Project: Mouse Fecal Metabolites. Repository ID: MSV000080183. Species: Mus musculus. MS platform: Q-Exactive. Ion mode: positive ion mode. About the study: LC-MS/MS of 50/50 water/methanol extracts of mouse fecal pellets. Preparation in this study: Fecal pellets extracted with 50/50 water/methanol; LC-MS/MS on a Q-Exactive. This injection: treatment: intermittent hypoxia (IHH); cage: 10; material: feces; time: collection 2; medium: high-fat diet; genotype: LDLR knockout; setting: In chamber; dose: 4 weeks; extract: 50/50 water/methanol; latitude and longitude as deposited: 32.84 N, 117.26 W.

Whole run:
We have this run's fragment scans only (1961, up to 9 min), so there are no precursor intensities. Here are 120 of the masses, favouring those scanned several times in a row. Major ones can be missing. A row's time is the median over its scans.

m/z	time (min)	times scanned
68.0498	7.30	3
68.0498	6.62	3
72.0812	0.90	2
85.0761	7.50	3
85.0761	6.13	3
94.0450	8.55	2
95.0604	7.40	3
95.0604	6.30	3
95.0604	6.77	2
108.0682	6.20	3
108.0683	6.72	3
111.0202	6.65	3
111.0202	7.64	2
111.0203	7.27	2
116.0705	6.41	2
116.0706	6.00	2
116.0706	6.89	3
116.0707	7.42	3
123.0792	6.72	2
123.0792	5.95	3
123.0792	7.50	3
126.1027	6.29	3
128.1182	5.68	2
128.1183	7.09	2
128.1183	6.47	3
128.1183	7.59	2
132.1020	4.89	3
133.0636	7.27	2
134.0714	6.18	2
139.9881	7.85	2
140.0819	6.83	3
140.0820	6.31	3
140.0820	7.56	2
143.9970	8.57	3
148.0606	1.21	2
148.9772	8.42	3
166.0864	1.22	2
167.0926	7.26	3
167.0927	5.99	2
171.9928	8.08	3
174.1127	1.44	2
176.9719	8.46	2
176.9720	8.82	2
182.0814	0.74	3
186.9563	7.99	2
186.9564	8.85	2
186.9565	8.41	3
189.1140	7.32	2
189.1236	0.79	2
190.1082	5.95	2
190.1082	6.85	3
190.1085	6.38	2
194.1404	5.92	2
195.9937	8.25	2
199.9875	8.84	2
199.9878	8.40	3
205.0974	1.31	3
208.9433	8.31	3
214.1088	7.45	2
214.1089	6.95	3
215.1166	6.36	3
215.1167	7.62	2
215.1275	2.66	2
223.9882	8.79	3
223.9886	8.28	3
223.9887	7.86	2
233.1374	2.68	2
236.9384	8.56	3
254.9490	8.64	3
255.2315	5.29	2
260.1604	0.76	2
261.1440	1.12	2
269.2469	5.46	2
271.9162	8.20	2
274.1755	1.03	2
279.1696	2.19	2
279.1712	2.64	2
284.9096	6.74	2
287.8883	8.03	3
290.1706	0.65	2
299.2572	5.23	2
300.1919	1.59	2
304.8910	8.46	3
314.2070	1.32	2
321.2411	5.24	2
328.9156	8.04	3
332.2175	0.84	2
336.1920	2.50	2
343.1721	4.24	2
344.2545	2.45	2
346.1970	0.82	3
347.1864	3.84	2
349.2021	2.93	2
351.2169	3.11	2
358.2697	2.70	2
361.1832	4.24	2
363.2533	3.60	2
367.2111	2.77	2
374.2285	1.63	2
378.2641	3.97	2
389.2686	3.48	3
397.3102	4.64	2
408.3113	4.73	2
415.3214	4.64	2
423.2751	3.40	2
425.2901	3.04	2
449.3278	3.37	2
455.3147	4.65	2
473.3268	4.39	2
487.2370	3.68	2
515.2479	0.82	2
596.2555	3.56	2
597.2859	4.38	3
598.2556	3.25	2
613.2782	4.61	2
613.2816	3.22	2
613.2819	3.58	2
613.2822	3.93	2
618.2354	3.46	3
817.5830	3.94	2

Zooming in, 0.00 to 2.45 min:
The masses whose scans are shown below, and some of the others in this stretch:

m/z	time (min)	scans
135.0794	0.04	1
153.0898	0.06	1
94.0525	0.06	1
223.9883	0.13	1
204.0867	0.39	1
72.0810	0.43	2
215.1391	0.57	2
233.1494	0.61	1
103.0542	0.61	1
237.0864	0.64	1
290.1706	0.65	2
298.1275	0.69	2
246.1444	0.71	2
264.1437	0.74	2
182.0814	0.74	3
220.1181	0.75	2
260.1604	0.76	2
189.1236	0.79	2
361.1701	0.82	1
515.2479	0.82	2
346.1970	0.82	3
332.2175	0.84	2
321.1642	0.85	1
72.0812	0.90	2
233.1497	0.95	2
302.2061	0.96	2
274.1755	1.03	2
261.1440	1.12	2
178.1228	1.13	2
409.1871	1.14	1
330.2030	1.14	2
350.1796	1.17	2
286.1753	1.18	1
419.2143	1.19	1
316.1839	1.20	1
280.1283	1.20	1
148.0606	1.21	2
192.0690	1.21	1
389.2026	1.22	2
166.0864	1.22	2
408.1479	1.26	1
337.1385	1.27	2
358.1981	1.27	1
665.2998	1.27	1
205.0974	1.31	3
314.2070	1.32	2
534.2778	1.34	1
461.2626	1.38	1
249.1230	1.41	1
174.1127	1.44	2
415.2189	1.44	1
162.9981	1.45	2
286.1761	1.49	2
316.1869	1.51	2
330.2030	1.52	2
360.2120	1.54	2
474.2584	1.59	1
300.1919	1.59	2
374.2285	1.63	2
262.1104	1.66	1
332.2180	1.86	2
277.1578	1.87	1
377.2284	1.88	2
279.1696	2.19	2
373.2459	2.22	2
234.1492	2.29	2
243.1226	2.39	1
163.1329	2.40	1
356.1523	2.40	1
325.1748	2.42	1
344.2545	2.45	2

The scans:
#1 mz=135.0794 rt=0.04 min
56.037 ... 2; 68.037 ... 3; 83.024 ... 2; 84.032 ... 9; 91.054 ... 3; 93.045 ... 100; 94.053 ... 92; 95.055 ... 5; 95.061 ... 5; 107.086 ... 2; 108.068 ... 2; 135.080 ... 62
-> Ion formula probably C9H11O+. A better scan would help confirm this. Some main peaks are unassigned, so the spectrum may be mixed.

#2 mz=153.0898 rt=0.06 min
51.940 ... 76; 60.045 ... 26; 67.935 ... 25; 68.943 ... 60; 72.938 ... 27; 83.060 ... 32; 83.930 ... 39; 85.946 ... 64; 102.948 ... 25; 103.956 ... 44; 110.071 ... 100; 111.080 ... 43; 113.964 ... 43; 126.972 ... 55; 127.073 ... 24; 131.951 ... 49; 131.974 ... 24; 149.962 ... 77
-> Ion formula probably C9H13O2+. A better scan would help confirm this. Some main peaks are unassigned, so the spectrum may be mixed.

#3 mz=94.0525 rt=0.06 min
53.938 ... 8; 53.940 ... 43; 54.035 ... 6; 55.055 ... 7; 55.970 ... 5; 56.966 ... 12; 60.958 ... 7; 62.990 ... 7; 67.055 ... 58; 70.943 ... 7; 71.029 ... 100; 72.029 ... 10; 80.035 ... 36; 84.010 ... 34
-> Small ions: 54.035 C3H4N+. No formula scored well. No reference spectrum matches.

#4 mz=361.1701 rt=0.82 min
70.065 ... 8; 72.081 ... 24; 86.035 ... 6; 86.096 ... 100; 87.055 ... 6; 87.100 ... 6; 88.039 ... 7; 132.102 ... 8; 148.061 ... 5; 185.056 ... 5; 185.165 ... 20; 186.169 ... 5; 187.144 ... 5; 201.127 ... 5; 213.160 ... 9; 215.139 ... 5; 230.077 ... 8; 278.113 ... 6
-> Likely formula C14H24N4O7 ([M+H]+, ion C14H25N4O7+). Confidence 0.97.
Peaks:
70.065 C4H8N+
72.081 C4H10N+
86.096 C5H12N+
87.055 C3H7N2O+
88.039 C3H6NO2+
132.102 C6H14NO2+
148.061 C5H10NO4+
185.056 C7H9N2O4+ loss of C7H16N2O3
185.165 C10H21N2O+ loss of C4H4N2O6
187.144 C9H19N2O2+ loss of C5H6N2O5
213.160 C11H21N2O2+ loss of C3H4N2O5
215.139 C10H19N2O3+ loss of C4H6N2O4
230.077 C8H12N3O5+ loss of C6H13NO2
278.113 C13H16N3O4+
Ranked candidates for C14H24N4O7 [M+H]+:
0.10 Asn-Asp-Ile, CCC(C)C(NC(=O)C(CC(=O)O)NC(=O)C(N)CC(N)=O)C(=O)O
0.90 something else

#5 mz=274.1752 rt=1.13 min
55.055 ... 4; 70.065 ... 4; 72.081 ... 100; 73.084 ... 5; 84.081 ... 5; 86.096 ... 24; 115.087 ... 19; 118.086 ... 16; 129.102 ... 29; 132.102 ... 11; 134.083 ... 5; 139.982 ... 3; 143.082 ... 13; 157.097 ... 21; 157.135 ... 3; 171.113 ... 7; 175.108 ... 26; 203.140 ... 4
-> Likely formula C12H23N3O4 ([M+H]+, ion C12H24N3O4+). Confidence 0.99.
Peaks:
72.081 C4H10N+
84.081 C5H10N+ loss of C7H14N2O4
86.096 C5H12N+ loss of C7H12N2O4
115.087 C5H11N2O+ loss of C7H13NO3
118.086 C5H12NO2+ loss of C7H12N2O2
129.102 C6H13N2O+ loss of C6H11NO3
132.102 C6H14NO2+ loss of C6H10N2O2
143.082 C6H11N2O2+ loss of C6H13NO2
157.097 C7H13N2O2+ loss of C5H11NO2
171.113 C8H15N2O2+ loss of C4H9NO2
175.108 C7H15N2O3+ loss of C5H9NO
203.140 C9H19N2O3+ loss of C3H5NO
Ranked candidates for C12H23N3O4 [M+H]+:
0.39 Val-Gly-Val, CC(C)C(N)C(=O)NCC(=O)NC(C(=O)O)C(C)C
0.04 Gly-Val-Val, CC(C)C(NC(=O)C(NC(=O)CN)C(C)C)C(=O)O
0.57 something else

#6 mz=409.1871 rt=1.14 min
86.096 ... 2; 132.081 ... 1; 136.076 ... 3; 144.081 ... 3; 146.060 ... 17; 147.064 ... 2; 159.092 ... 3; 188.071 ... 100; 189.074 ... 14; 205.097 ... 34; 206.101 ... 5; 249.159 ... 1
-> The ion is C22H25N4O4+. Confidence 0.99. Class: Indoles and derivatives.
Peaks:
146.060 C9H8NO+
188.071 C11H10NO2+
205.097 C11H13N2O2+

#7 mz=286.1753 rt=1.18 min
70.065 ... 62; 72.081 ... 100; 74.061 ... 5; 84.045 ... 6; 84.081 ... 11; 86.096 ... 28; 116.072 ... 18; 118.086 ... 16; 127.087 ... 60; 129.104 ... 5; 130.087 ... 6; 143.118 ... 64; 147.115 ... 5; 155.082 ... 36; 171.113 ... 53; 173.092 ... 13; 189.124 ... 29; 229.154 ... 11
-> Likely formula C13H23N3O4 ([M+H]+, ion C13H24N3O4+). Confidence 0.99. Class: Carboxylic acids and derivatives.
Peaks:
70.065 C4H8N+
72.081 C4H10N+
74.061 C3H8NO+
84.045 C4H6NO+
84.081 C5H10N+
86.096 C5H12N+
118.086 C5H12NO2+ loss of C8H12N2O2
127.087 C6H11N2O+ loss of C7H13NO3
130.087 C6H12NO2+ loss of C7H12N2O2
143.118 C7H15N2O+ loss of C6H9NO3
155.082 C7H11N2O2+ loss of C6H13NO2
171.113 C8H15N2O2+ loss of C5H9NO2
173.092 C7H13N2O3+ loss of C6H11NO
189.124 C8H17N2O3+ loss of C5H7NO
229.154 C11H21N2O3+ loss of C2H3NO

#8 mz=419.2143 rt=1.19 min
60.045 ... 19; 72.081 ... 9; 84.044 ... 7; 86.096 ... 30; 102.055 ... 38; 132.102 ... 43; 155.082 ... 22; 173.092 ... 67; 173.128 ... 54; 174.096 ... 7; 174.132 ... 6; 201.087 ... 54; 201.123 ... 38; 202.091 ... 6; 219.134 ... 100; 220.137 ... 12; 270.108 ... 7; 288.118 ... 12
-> Likely formula C17H30N4O8 ([M+H]+, ion C17H31N4O8+). Confidence 1.00. Class: Polypeptides.
Peaks:
60.045 C2H6NO+
72.081 C4H10N+
84.044 C4H6NO+
86.096 C5H12N+
102.055 C4H8NO2+
132.102 C6H14NO2+
155.082 C7H11N2O2+
173.092 C7H13N2O3+
173.128 C8H17N2O2+
201.087 C8H13N2O4+
201.123 C9H17N2O3+
219.134 C9H19N2O4+
270.108 C11H16N3O5+ loss of C6H15NO3
288.118 C11H18N3O6+ loss of C6H13NO2
Ranked candidates for C17H30N4O8 [M+H]+:
0.13 CC(C)CC(NC(=O)C(CO)NC(=O)C(CCC(=O)O)NC(=O)C(C)N)C(=O)O (in silico)
0.04 CCC(C)C(NC(=O)C(CO)NC(=O)C(CCC(=O)O)NC(=O)C(C)N)C(=O)O (in silico)
0.83 something else

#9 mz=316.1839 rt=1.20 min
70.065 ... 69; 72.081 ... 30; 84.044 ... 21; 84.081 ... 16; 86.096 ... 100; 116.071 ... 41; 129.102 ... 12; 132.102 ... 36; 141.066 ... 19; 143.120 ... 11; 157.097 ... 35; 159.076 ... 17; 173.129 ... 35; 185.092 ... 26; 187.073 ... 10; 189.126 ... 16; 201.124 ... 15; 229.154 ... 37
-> Likely formula C14H25N3O5 ([M+H]+, ion C14H26N3O5+). Confidence 0.98.
Peaks:
70.065 C4H8N+
72.081 C4H10N+
84.044 C4H6NO+
84.081 C5H10N+
86.096 C5H12N+
116.071 C5H10NO2+
129.102 C6H13N2O+ loss of C8H13NO4
132.102 C6H14NO2+ loss of C8H12N2O3
141.066 C6H9N2O2+ loss of C8H17NO3
157.097 C7H13N2O2+ loss of C7H13NO3
159.076 C6H11N2O3+ loss of C8H15NO2
173.129 C8H17N2O2+ loss of C6H9NO3
185.092 C8H13N2O3+ loss of C6H13NO2
187.073 C7H11N2O4+ loss of C7H15NO
201.124 C9H17N2O3+ loss of C5H9NO2
229.154 C11H21N2O3+ loss of C3H5NO2

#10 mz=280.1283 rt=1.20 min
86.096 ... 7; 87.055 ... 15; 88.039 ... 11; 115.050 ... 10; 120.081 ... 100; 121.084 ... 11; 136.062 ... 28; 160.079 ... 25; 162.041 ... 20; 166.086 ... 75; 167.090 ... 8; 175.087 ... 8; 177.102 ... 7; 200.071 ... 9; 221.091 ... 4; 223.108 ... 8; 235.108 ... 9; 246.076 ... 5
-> Likely formula C13H17N3O4 ([M+H]+, ion C13H18N3O4+). Confidence 0.98. Class: Carboxylic acids and derivatives.
Peaks:
86.096 C5H12N+ loss of C8H6N2O4
87.055 C3H7N2O+ loss of C10H11NO3
88.039 C3H6NO2+ loss of C10H12N2O2
115.050 C4H7N2O2+ loss of C9H11NO2
120.081 C8H10N+ loss of C5H8N2O4
166.086 C9H12NO2+ loss of C4H6N2O2
175.087 C10H11N2O+ loss of C3H7NO3
177.102 C10H13N2O+ loss of C3H5NO3
200.071 C12H10NO2+
221.091 C11H13N2O3+ loss of C2H5NO
223.108 C11H15N2O3+ loss of C2H3NO
235.108 C12H15N2O3+ loss of CH3NO
Ranked candidates for C13H17N3O4 [M+H]+:
0.24 Gly-Gly-Phe, NCC(=O)NCC(=O)NC(Cc1ccccc1)C(=O)O
0.76 something else

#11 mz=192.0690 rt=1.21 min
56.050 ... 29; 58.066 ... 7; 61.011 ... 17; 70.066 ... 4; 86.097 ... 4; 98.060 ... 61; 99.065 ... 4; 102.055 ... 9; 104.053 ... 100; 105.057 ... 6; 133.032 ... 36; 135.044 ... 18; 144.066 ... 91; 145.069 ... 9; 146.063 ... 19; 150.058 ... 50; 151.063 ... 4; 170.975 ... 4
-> [M+H]+, C7H13NO3S, CSCCC(NC(C)=O)C(=O)O, N-acetyl-dl-methionine [level 2] Could also be CCCC(=O)NC(CS)C(=O)O. Class: Organic acids and derivatives / Carboxylic acids and derivatives.
Peaks:
56.050 C3H6N+ loss of C4H8O3S
61.011 C2H5S+ loss of C5H9NO3
98.060 C5H8NO+ loss of C2H6O2S
102.055 C4H8NO2+ loss of C3H6OS
104.053 C4H10NS+ loss of C3H4O3
133.032 C5H9O2S+ loss of C2H5NO
144.066 C6H10NO3+ loss of CH4S
146.063 C6H12NOS+ loss of CH2O2
150.058 C5H12NO2S+ loss of C2H2O

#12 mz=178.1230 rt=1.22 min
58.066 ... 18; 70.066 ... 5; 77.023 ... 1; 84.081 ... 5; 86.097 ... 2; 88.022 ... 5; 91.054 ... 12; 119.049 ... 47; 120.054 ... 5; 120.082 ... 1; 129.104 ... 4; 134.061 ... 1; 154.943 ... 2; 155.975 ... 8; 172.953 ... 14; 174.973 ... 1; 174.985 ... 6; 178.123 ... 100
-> The ion is C11H16NO+. Confidence 0.99. Class: Benzene and substituted derivatives.
Peaks:
58.066 C3H8N+ loss of C8H8O
70.066 C4H8N+ loss of C7H8O
84.081 C5H10N+ loss of C6H6O
91.054 C7H7+ loss of C4H9NO
119.049 C8H7O+ loss of C3H9N
178.123 C11H16NO+ precursor
Ranked candidates for C11H16NO [M]+:
0.28 (2-formylphenyl)methyl-trimethylazanium, C[N+](C)(C)Cc1ccccc1C=O
0.22 (3-formylphenyl)methyl-trimethylazanium, C[N+](C)(C)Cc1cccc(C=O)c1
0.10 trimethyl(phenacyl)azanium, C[N+](C)(C)CC(=O)c1ccccc1
0.40 something else

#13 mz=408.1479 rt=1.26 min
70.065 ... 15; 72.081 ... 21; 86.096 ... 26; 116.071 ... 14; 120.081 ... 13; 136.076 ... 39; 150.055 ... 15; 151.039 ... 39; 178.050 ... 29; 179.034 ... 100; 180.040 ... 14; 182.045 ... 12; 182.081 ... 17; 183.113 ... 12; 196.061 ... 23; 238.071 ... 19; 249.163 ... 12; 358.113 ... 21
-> Likely formula C16H25NO11 ([M+H]+, ion C16H26NO11+). Confidence 0.94. Class: Organooxygen compounds.
Peaks:
70.065 C4H8N+
72.081 C4H10N+
86.096 C5H12N+
116.071 C5H10NO2+
120.081 C8H10N+
136.076 C8H10NO+
150.055 C8H8NO2+
151.039 C8H7O3+
178.050 C9H8NO3+
179.034 C9H7O4+
182.045 C8H8NO4+
182.081 C9H12NO3+
196.061 C9H10NO4+
358.113 C15H20NO9+
Ranked candidates for C16H25NO11 [M+H]+:
0.06 COC1(C(=O)O)CC(O)C(NC(C)=O)C(C(OC(C)=O)C(O)COC(C)=O)O1 (in silico)
0.03 COC1(C(=O)O)CC(OC(C)=O)C(NC(C)=O)C(C(O)C(O)COC(C)=O)O1
0.03 COC(COC(C)=O)C(OC(C)=O)C1OC(O)(C(=O)O)CC(O)C1NC(C)=O (in silico)
0.88 something else

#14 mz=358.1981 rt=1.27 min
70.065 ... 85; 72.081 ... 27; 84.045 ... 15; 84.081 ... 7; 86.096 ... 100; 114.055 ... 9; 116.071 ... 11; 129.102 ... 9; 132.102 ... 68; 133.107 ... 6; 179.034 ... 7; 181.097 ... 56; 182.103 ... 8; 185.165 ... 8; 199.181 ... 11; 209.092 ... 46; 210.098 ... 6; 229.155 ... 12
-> Likely formula C16H27N3O6 ([M+H]+, ion C16H28N3O6+). Confidence 0.98. Class: Carboxylic acids and derivatives.
Peaks:
70.065 C4H8N+
72.081 C4H10N+
84.045 C4H6NO+
84.081 C5H10N+
86.096 C5H12N+
114.055 C5H8NO2+
116.071 C5H10NO2+
129.102 C6H13N2O+
132.102 C6H14NO2+
179.034 C9H7O4+
181.097 C9H13N2O2+ loss of C7H15NO4
185.165 C10H21N2O+ loss of C6H7NO5
199.181 C11H23N2O+ loss of C5H5NO5
209.092 C10H13N2O3+ loss of C6H15NO3
229.155 C11H21N2O3+ loss of C5H7NO3
Ranked candidates for C16H27N3O6 [M+H]+:
0.12 Pro-Glu-Ile, CCC(C)C(NC(=O)C(CCC(=O)O)NC(=O)C1CCCN1)C(=O)O
0.03 Glu-Ile-Pro, CCC(C)C(NC(=O)C(N)CCC(=O)O)C(=O)N1CCCC1C(=O)O
0.85 something else

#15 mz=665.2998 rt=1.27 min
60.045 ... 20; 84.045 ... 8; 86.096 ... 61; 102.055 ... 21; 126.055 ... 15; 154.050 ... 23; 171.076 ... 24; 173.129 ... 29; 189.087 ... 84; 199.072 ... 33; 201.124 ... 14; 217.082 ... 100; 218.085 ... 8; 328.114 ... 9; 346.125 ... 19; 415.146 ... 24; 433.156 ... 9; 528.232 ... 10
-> Likely formula C26H44N6O14 ([M+H]+, ion C26H45N6O14+). Confidence 0.96. Class: Polypeptides.
Peaks:
60.045 C2H6NO+
84.045 C4H6NO+
86.096 C5H12N+
102.055 C4H8NO2+
126.055 C6H8NO2+
154.050 C7H8NO3+
171.076 C7H11N2O3+
173.129 C8H17N2O2+
201.124 C9H17N2O3+

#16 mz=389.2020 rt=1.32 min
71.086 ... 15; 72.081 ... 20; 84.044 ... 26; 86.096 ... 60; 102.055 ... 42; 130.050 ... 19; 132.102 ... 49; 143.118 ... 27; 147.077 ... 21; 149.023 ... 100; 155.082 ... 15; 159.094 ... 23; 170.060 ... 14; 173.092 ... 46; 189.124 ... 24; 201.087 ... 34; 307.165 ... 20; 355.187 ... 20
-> Likely formula C16H28N4O7 ([M+H]+, ion C16H29N4O7+). Confidence 0.90.
Peaks:
71.086 C5H11+
72.081 C4H10N+
84.044 C4H6NO+
86.096 C5H12N+
102.055 C4H8NO2+
130.050 C5H8NO3+
132.102 C6H14NO2+
143.118 C7H15N2O+
147.077 C5H11N2O3+
149.023 C8H5O3+
155.082 C7H11N2O2+
170.060 C11H8NO+
173.092 C7H13N2O3+
189.124 C8H17N2O3+
201.087 C8H13N2O4+ loss of C8H16N2O3

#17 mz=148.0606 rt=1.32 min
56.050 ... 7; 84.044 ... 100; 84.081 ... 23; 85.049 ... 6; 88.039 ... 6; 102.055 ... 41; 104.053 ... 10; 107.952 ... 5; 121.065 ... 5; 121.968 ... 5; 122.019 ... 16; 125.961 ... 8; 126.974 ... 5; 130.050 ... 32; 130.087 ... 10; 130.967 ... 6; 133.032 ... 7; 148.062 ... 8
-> glutamic acid, NC(CCC(=O)O)C(=O)O; C5H9NO4, [M+H]+. No standard was run. Confidence 0.95. Class: Carboxylic acids and derivatives.
Peaks:
56.050 C3H6N+ loss of C2H4O4
84.044 C4H6NO+ loss of CH2O2 + H2O
88.039 C3H6NO2+ loss of C2H4O2
102.055 C4H8NO2+ loss of CH2O2
130.050 C5H8NO3+ loss of H2O
Ranked candidates for C5H9NO4 [M+H]+:
0.95 glutamic acid, NC(CCC(=O)O)C(=O)O
0.05 something else

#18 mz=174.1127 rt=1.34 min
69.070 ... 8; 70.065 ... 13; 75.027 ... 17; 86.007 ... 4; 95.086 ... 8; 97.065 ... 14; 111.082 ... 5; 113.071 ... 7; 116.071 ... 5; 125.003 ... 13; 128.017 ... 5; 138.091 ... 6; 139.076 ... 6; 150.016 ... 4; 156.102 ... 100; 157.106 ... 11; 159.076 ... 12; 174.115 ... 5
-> The ion is C8H16NO3+. Possibly formed in the source. Confidence 0.98.
Peaks:
69.070 C5H9+ loss of C3H7NO3
70.065 C4H8N+ loss of C4H8O3
95.086 C7H11+ loss of CH5NO3
97.065 C6H9O+ loss of C2H7NO2
111.082 C7H11O+ loss of CH5NO2
116.071 C5H10NO2+ loss of C3H6O
138.091 C8H12NO+ loss of 2 H2O
139.076 C8H11O2+ loss of H2O + NH3
156.102 C8H14NO2+ loss of H2O

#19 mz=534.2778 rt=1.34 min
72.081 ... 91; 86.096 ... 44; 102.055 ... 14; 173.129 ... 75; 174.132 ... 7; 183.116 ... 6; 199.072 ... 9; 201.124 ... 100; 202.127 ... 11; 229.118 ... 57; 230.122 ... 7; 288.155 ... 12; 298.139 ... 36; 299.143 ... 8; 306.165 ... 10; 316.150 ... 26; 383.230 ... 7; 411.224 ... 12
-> Likely formula C22H39N5O10 ([M+H]+, ion C22H40N5O10+). Confidence 0.99.
Peaks:
72.081 C4H10N+
86.096 C5H12N+
102.055 C4H8NO2+
173.129 C8H17N2O2+
183.116 C14H15+
199.072 C8H11N2O4+
201.124 C9H17N2O3+
229.118 C10H17N2O4+
288.155 C12H22N3O5+
298.139 C13H20N3O5+
306.165 C12H24N3O6+
316.150 C13H22N3O6+
Ranked candidates for C22H39N5O10 [M+H]+:
0.06 CC(C)CC(NC(=O)C(CO)NC(=O)C(CCC(=O)O)NC(=O)C(N)C(C)C)C(=O)NC(CO)C(=O)O (in silico)
0.04 CCC(C)C(NC(=O)C(CO)NC(=O)C(CCC(=O)O)NC(=O)C(N)C(C)C)C(=O)NC(CO)C(=O)O (in silico)
0.90 something else

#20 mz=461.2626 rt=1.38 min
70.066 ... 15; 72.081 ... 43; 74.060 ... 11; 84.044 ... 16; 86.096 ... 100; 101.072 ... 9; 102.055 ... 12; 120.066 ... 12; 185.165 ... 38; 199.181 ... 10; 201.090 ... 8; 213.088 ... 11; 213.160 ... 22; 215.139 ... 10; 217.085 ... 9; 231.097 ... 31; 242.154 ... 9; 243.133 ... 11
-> Likely formula C20H36N4O8 ([M+H]+, ion C20H37N4O8+). Confidence 0.94.
Peaks:
70.066 C4H8N+
72.081 C4H10N+
74.060 C3H8NO+
84.044 C4H6NO+
86.096 C5H12N+
101.072 C4H9N2O+
102.055 C4H8NO2+
120.066 C4H10NO3+
185.165 C10H21N2O+
199.181 C11H23N2O+
201.090 C13H13O2+
213.088 C9H13N2O4+
213.160 C11H21N2O2+
215.139 C10H19N2O3+
231.097 C9H15N2O5+
242.154 C16H20NO+
243.133 C11H19N2O4+

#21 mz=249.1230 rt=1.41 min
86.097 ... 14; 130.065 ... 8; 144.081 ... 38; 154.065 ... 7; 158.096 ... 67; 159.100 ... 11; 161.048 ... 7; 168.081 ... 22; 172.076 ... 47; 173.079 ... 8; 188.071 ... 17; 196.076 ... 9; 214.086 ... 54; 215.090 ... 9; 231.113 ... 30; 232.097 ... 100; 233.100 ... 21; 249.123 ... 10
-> The ion is C13H17N2O3+. Confidence 0.94.
Peaks:
86.097 C5H12N+ loss of C8H5NO3
130.065 C9H8N+ loss of C4H9NO3
144.081 C10H10N+ loss of C3H7NO3
154.065 C11H8N+
158.096 C11H12N+ loss of C2H5NO3
168.081 C12H10N+
172.076 C11H10NO+ loss of C2H7NO2
188.071 C11H10NO2+ loss of C2H7NO
196.076 C13H10NO+ loss of 2 H2O + NH3
214.086 C13H12NO2+ loss of H2O + NH3
231.113 C13H15N2O2+ loss of H2O
232.097 C13H14NO3+ loss of NH3
249.123 C13H17N2O3+ precursor
Ranked candidates for C13H16N2O3 [M+H]+:
0.20 2-amino-3-[2-(2-hydroxyethyl)-1H-indol-3-yl]propanoic acid, NC(Cc1c(CCO)[nH]c2ccccc12)C(=O)O
0.80 something else

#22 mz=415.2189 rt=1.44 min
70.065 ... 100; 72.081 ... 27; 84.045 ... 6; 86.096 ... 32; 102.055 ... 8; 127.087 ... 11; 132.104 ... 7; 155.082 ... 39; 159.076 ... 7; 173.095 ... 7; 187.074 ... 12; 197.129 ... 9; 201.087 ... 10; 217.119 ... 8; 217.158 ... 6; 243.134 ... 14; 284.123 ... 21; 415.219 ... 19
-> Likely formula C18H30N4O7 ([M+H]+, ion C18H31N4O7+). Confidence 0.99. Class: Polypeptides.
Peaks:
70.065 C4H8N+
72.081 C4H10N+
84.045 C4H6NO+
86.096 C5H12N+
102.055 C4H8NO2+
127.087 C6H11N2O+
155.082 C7H11N2O2+
159.076 C6H11N2O3+
197.129 C10H17N2O2+
201.087 C8H13N2O4+
217.119 C9H17N2O4+ loss of C9H14N2O3
217.158 C15H21O+ loss of C3H10N4O6
243.134 C11H19N2O4+ loss of C7H12N2O3
284.123 C12H18N3O5+ loss of C6H13NO2
415.219 C18H31N4O7+ precursor
Ranked candidates for C18H30N4O7 [M+H]+:
0.10 CCC(C)C(NC(=O)C(CCC(=O)O)NC(=O)CNC(=O)C1CCCN1)C(=O)O (in silico)
0.09 CC(C)CC(NC(=O)C(CCC(=O)O)NC(=O)CNC(=O)C1CCCN1)C(=O)O (in silico)
0.81 something else

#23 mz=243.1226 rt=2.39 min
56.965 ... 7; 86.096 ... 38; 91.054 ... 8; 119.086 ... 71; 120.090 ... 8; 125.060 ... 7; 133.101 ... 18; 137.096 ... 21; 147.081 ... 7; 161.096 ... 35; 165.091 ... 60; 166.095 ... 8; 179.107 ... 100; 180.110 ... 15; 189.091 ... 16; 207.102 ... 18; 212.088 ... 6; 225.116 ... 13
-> Mass differences fit 2 H2O to 207.102, 3 H2O to 189.091, CH2O2 + H2O to 179.107. Small ions: 133.101 C10H13+, 119.086 C9H11+, 91.054 C7H7+, 86.096 C5H12N+. Commonly read as 86.096 (leucine or isoleucine immonium), though other structures fit. No formula scored well. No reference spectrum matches.

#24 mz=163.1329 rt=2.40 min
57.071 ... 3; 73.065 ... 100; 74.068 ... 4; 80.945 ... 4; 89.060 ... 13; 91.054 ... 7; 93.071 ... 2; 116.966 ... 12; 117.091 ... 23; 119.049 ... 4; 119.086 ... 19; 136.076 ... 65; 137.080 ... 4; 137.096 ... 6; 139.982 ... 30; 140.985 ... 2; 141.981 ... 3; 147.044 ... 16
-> [M+H]+ of C8H18O3, probably Diethylene glycol diethyl ether, CCOCCOCCOCC. Some main peaks are unassigned, so the spectrum may be mixed.

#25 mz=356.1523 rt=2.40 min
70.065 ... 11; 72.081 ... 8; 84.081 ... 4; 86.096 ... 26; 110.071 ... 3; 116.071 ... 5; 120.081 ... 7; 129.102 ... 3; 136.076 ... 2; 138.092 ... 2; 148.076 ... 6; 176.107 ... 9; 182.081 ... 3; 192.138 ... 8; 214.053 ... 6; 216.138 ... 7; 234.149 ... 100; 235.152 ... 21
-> Small ions: 120.081 C8H10N+, 86.096 C5H12N+, 72.081 C4H10N+, 70.065 C4H8N+. Commonly read as 86.096 (leucine or isoleucine immonium), though other structures fit. Tentative formulas, best first: C17H26NO5S+, score 0.43. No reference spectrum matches.

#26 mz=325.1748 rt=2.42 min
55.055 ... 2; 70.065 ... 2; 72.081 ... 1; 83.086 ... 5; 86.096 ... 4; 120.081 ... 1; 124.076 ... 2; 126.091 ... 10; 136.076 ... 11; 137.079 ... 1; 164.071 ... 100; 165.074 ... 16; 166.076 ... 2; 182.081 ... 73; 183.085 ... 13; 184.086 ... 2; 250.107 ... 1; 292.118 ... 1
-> Ion formula probably C16H25N2O5+. The call may need more than this one scan. Confidence 0.63.
Peaks:
83.086 C6H11+
86.096 C5H12N+
126.091 C7H12NO+ loss of C9H13NO4
136.076 C8H10NO+ loss of C8H15NO4
164.071 C9H10NO2+ loss of C7H15NO3
182.081 C9H12NO3+ loss of C7H13NO2

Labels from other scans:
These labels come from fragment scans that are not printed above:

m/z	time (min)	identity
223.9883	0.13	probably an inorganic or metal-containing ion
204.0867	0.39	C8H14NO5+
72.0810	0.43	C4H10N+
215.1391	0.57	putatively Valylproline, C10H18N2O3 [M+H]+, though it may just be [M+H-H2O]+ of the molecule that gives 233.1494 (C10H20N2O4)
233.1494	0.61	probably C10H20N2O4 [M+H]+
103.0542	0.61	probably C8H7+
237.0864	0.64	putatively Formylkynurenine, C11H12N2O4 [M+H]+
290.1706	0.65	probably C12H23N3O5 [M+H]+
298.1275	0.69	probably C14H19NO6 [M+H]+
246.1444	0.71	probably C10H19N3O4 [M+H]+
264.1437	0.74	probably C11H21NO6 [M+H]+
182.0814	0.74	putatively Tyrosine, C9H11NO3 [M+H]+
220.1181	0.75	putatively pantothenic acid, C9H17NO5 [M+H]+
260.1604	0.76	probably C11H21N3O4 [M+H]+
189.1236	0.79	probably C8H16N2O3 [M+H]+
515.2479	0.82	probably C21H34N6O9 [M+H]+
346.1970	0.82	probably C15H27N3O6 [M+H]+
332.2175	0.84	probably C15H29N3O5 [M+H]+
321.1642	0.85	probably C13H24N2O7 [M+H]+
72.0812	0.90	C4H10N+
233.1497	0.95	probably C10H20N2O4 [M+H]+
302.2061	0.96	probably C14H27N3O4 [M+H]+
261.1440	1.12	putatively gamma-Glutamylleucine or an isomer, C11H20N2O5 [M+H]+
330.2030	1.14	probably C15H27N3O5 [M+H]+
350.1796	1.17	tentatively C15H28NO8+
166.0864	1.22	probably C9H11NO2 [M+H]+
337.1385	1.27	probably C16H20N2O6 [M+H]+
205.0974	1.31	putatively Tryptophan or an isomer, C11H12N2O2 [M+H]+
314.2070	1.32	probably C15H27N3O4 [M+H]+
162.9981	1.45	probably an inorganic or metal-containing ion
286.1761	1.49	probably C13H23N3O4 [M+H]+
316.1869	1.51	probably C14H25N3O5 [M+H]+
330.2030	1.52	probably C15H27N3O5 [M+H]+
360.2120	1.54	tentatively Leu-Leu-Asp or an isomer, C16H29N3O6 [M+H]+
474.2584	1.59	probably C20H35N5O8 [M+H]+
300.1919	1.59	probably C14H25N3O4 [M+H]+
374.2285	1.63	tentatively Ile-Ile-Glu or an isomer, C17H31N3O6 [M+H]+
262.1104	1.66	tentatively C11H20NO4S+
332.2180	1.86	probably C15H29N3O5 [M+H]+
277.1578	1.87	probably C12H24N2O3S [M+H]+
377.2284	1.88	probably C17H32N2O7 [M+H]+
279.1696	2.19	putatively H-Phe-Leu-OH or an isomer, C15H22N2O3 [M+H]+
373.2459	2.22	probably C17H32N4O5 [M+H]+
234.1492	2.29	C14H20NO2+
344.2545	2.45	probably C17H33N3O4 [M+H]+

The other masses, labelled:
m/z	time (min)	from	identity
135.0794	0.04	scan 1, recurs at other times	tentatively C9H11O+ (the spectrum may be mixed) (perhaps background, or a peak's tail)
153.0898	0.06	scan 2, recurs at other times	tentatively C9H13O2+ (the spectrum may be mixed) (perhaps background, or a peak's tail)
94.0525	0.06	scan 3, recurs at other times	not assigned (perhaps background, or a peak's tail)
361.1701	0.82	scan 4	probably C14H24N4O7 [M+H]+
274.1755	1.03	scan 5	probably C12H23N3O4 [M+H]+
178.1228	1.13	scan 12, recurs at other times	C11H16NO+ (perhaps background, or a peak's tail)
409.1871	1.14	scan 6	C22H25N4O4+
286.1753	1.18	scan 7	probably C13H23N3O4 [M+H]+
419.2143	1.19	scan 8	probably C17H30N4O8 [M+H]+
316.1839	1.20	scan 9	probably C14H25N3O5 [M+H]+
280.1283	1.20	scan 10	probably C13H17N3O4 [M+H]+
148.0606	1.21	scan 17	glutamic acid, C5H9NO4 [M+H]+
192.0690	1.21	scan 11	putatively N-acetyl-dl-methionine or an isomer, C7H13NO3S [M+H]+
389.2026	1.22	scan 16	probably C16H28N4O7 [M+H]+
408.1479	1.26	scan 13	probably C16H25NO11 [M+H]+
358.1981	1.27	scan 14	probably C16H27N3O6 [M+H]+
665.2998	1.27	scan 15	probably C26H44N6O14 [M+H]+
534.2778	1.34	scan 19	probably C22H39N5O10 [M+H]+
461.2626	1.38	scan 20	probably C20H36N4O8 [M+H]+
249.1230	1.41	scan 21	C13H17N2O3+
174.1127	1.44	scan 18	C8H16NO3+
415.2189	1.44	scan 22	probably C18H30N4O7 [M+H]+
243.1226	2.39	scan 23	not assigned
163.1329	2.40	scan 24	likely Diethylene glycol diethyl ether, C8H18O3 [M+H]+ (the spectrum may be mixed), usually a lab contaminant
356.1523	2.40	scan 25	not assigned
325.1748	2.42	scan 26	tentatively C16H25N2O5+